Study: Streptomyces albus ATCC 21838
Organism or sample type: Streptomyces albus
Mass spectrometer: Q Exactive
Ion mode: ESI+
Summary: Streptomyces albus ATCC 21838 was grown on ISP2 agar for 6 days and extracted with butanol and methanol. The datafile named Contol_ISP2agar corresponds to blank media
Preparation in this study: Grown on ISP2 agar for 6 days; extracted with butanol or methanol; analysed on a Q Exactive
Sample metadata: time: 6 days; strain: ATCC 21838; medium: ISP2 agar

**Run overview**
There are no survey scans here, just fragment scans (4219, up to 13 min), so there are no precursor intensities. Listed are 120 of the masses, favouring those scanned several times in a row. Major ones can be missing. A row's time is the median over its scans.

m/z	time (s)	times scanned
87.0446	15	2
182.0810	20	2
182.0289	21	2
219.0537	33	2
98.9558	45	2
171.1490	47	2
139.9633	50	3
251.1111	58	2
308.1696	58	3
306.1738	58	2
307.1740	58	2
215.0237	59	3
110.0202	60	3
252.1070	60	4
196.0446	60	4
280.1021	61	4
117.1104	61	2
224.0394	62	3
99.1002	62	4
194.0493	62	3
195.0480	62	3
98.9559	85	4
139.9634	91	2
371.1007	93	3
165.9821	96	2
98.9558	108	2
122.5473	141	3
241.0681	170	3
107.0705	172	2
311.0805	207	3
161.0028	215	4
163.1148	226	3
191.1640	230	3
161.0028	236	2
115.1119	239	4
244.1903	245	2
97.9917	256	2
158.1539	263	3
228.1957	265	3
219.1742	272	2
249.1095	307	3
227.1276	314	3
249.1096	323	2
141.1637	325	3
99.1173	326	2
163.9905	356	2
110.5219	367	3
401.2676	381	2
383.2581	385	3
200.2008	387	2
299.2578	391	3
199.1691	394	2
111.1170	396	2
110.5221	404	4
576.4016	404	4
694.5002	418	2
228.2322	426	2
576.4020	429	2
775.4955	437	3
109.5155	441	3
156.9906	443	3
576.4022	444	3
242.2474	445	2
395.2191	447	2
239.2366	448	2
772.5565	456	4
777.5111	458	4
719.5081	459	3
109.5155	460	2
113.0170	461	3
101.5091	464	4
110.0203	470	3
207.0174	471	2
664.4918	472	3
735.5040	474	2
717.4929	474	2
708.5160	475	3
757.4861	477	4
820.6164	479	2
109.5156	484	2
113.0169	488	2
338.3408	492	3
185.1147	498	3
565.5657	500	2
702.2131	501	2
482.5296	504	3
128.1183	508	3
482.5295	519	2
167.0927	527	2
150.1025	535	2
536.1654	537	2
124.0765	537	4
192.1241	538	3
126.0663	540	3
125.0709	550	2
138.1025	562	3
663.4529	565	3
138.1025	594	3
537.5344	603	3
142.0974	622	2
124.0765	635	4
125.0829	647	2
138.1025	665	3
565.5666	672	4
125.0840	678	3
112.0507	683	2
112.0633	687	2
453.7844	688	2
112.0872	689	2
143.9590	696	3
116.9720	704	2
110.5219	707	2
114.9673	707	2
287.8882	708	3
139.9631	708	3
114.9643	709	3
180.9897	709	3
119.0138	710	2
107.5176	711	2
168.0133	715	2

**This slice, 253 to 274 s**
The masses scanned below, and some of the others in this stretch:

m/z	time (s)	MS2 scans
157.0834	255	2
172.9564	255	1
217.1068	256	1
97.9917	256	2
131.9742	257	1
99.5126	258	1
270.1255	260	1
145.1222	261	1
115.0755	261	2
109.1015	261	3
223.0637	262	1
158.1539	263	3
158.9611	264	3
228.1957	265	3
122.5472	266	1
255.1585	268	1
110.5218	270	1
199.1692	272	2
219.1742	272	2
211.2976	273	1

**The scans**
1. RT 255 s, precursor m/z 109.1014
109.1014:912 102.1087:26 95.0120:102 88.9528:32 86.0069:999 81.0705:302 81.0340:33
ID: Ion formula probably C8H13+. This scan alone may not settle the call.

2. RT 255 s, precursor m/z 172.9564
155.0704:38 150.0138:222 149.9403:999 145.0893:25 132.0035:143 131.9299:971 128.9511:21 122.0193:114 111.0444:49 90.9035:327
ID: Reads as inorganic or metal-containing ion.

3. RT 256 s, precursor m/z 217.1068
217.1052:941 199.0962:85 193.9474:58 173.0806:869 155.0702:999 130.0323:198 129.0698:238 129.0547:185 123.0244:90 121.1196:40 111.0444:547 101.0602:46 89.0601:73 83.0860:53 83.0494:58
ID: Candidate ion formulas, none certain: C10H17O5+, score 0.85. The first would be C10H16O5 as [M+H]+. Assuming C10H17O5+: assigned ions: 199.0962 C10H15O4+, 173.0806 C8H13O4+, 155.0702 C8H11O3+, 129.0547 C6H9O3+, 111.0444 C6H7O2+, 101.0602 C5H9O2+, 89.0601 C4H9O2+, 83.0860 C6H11+, 83.0494 C5H7O+.

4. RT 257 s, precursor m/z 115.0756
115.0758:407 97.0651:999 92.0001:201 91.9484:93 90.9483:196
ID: C6H11O2+; most likely C6H10O2 as [M+H]+. No structure assigned.
Fragment ions:
- 115.0758 C6H11O2+ precursor
- 97.0651 C6H9O+ (H2O lost)
Structure candidates for C6H10O2 [M+H]+, most likely first:
- 2-Hexenoic acid, CCCC=CC(=O)O: 13%
- Hexane-2,5-dione, CC(=O)CCC(C)=O: 7%
- 4-Methyl-2-pentenoic acid, CC(C)C=CC(=O)O: 4%
- 5-Hexanolide, CC1CCCC(=O)O1: 4%
- Cyclopentanecarboxylic acid, O=C(O)C1CCCC1: 3%
- something else: 69%

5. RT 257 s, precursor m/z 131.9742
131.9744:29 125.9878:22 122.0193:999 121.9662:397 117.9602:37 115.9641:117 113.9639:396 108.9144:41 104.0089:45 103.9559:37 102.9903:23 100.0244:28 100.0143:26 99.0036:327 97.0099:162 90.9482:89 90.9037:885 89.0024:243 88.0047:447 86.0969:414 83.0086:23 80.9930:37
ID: Precursor loses H2O to 113.9639.

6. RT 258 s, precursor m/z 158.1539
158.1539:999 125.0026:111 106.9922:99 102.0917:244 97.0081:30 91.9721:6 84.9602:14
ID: C9H20NO+; most likely C9H19NO as [M+H]+. No structure assigned.
Fragment ions:
- 158.1539 C9H20NO+ precursor
- 102.0917 C5H12NO+ (C4H8 lost)

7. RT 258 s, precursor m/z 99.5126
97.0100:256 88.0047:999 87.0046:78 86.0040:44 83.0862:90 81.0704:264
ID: No annotation.

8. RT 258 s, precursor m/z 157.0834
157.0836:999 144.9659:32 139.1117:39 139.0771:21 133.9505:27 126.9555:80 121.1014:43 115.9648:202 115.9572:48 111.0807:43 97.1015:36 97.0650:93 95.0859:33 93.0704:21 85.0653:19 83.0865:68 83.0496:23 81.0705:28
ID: Low-mass fragments fit 85.0653 C5H9O+, 83.0496 C5H7O+.

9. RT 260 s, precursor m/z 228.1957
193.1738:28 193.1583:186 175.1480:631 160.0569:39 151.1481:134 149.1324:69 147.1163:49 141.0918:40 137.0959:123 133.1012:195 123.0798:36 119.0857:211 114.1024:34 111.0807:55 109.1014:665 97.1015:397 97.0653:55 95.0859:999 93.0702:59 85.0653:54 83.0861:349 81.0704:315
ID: The ion is C13H26NO2+. Class: Fatty Acyls.
Fragment ions:
- 193.1583 C13H21O+ (H2O + NH3 lost)
- 175.1480 C13H19+ (2 H2O + NH3 lost)
- 151.1481 C11H19+ (C2H7NO2 lost)
- 149.1324 C11H17+
- 147.1163 C11H15+
- 133.1012 C10H13+
- 119.0857 C9H11+
- 111.0807 C7H11O+ (C6H15NO lost)
- 109.1014 C8H13+ (C5H13NO2 lost)
- 97.1015 C7H13+ (C6H13NO2 lost)
- 97.0653 C6H9O+ (C7H17NO lost)
- 95.0859 C7H11+ (C6H15NO2 lost)
- 93.0702 C7H9+
- 85.0653 C5H9O+ (C8H17NO lost)
- 83.0861 C6H11+ (C7H15NO2 lost)
- 81.0704 C6H9+ (C7H17NO2 lost)

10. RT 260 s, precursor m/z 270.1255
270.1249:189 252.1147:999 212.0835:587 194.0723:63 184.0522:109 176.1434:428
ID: Tentatively CCc1cccc(C)c1N(C(=O)CCl)C(C)CO (C14H20ClNO2, [M+H]+). Class: Benzene and substituted derivatives.
Fragment ions:
- 270.1249 C14H21ClNO2+ precursor
- 252.1147 C14H19ClNO+ (H2O lost)
- 212.0835 C11H15ClNO+ (C3H6O lost)
- 184.0522 C9H11ClNO+ (C5H10O lost)
- 176.1434 C12H18N+ (C2H3ClO2 lost)
Structure candidates for C14H20ClNO2 [M+H]+, most likely first:
- CCc1cccc(C)c1N(C(=O)CCl)C(C)CO: 68%
- something else: 32%

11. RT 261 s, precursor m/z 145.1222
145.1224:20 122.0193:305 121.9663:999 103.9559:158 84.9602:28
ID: Ion formula probably C8H17O2+. This ion alone may not settle the call. Some main peaks are unassigned, so the spectrum may be mixed.

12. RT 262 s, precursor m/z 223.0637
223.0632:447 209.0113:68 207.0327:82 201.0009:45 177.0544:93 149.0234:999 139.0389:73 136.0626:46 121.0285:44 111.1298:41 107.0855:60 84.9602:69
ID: Likely calcium adduct ion: CaC10H15O3+.

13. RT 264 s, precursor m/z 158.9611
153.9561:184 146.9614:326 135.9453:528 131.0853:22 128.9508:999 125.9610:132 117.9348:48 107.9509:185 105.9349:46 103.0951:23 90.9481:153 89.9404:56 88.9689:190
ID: Reads as inorganic or metal-containing ion.

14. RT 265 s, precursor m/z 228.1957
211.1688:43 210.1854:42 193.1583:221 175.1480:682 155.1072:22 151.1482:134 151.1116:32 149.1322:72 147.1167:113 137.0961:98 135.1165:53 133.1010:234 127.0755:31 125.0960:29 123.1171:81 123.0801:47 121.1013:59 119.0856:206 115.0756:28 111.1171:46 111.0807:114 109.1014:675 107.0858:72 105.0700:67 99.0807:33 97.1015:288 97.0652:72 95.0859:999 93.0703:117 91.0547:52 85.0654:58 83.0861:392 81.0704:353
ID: The ion is C13H26NO2+. Class: Fatty Acyls.
Fragment ions:
- 211.1688 C13H23O2+ (NH3 lost)
- 210.1854 C13H24NO+ (H2O lost)
- 193.1583 C13H21O+ (H2O + NH3 lost)
- 175.1480 C13H19+ (2 H2O + NH3 lost)
- 151.1482 C11H19+ (C2H7NO2 lost)
- 149.1322 C11H17+
- 147.1167 C11H15+
- 135.1165 C10H15+
- 133.1010 C10H13+
- 123.1171 C9H15+ (C4H11NO2 lost)
- 123.0801 C8H11O+
- 121.1013 C9H13+
- 119.0856 C9H11+
- 111.1171 C8H15+ (C5H11NO2 lost)
- 111.0807 C7H11O+ (C6H15NO lost)
- 109.1014 C8H13+ (C5H13NO2 lost)
- 107.0858 C8H11+
- 105.0700 C8H9+
- 97.1015 C7H13+ (C6H13NO2 lost)
- 97.0652 C6H9O+ (C7H17NO lost)
- 95.0859 C7H11+ (C6H15NO2 lost)
- 93.0703 C7H9+
- 91.0547 C7H7+
- 85.0654 C5H9O+ (C8H17NO lost)
- 83.0861 C6H11+ (C7H15NO2 lost)
- 81.0704 C6H9+ (C7H17NO2 lost)

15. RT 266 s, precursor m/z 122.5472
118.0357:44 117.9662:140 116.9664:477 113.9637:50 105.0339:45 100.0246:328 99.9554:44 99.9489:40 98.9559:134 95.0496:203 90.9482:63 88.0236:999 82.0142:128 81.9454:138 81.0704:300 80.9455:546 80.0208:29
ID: No confident match or formula.

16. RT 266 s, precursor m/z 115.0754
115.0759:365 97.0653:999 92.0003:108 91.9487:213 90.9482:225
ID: C6H11O2+; most likely C6H10O2 as [M+H]+. No structure assigned.
Fragment ions:
- 115.0759 C6H11O2+ precursor
- 97.0653 C6H9O+ (H2O lost)
Structure candidates for C6H10O2 [M+H]+, most likely first:
- 2-Hexenoic acid, CCCC=CC(=O)O: 13%
- Hexane-2,5-dione, CC(=O)CCC(C)=O: 7%
- 4-Methyl-2-pentenoic acid, CC(C)C=CC(=O)O: 4%
- 5-Hexanolide, CC1CCCC(=O)O1: 4%
- Cyclopentanecarboxylic acid, O=C(O)C1CCCC1: 3%
- something else: 69%

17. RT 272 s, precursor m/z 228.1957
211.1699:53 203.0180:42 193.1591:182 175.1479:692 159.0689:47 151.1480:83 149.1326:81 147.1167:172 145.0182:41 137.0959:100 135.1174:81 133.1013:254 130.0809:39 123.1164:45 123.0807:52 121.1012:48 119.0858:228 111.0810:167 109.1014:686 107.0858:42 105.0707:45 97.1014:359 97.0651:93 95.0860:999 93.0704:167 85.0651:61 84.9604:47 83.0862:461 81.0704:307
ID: The ion is C13H26NO2+. Class: Fatty Acyls.
Fragment ions:
- 211.1699 C13H23O2+ (NH3 lost)
- 193.1591 C13H21O+ (H2O + NH3 lost)
- 175.1479 C13H19+ (2 H2O + NH3 lost)
- 151.1480 C11H19+ (C2H7NO2 lost)
- 149.1326 C11H17+
- 147.1167 C11H15+
- 135.1174 C10H15+
- 133.1013 C10H13+
- 123.1164 C9H15+ (C4H11NO2 lost)
- 123.0807 C8H11O+
- 121.1012 C9H13+
- 119.0858 C9H11+
- 111.0810 C7H11O+ (C6H15NO lost)
- 109.1014 C8H13+ (C5H13NO2 lost)
- 107.0858 C8H11+
- 105.0707 C8H9+
- 97.1014 C7H13+ (C6H13NO2 lost)
- 97.0651 C6H9O+ (C7H17NO lost)
- 95.0860 C7H11+ (C6H15NO2 lost)
- 93.0704 C7H9+
- 85.0651 C5H9O+ (C8H17NO lost)
- 83.0862 C6H11+ (C7H15NO2 lost)
- 81.0704 C6H9+ (C7H17NO2 lost)

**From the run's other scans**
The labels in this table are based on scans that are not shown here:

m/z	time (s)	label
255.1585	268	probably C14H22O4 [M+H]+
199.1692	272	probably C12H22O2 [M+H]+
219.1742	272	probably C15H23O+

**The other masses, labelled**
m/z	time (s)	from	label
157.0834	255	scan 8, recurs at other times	unassigned (perhaps background, or a peak's tail)
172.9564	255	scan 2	probably an inorganic or metal-containing ion
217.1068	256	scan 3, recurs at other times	unassigned (perhaps background, or a peak's tail)
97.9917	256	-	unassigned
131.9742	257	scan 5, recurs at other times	unassigned (perhaps background, or a peak's tail)
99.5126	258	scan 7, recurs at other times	unassigned (perhaps background, or a peak's tail)
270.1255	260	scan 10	tentatively CCc1cccc(C)c1N(C(=O)CCl)C(C)CO, C14H20ClNO2 [M+H]+
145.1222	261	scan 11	tentatively C8H17O2+ (the spectrum may be mixed)
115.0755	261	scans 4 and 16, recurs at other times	probably C6H10O2 [M+H]+ (perhaps background, or a peak's tail)
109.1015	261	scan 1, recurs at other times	tentatively C8H13+ (perhaps background, or a peak's tail)
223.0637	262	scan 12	probably a calcium adduct ion
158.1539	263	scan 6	probably C9H19NO [M+H]+
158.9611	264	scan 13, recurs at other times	probably an inorganic or metal-containing ion (perhaps background, or a peak's tail)
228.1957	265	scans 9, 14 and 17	C13H26NO2+
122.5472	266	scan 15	unassigned
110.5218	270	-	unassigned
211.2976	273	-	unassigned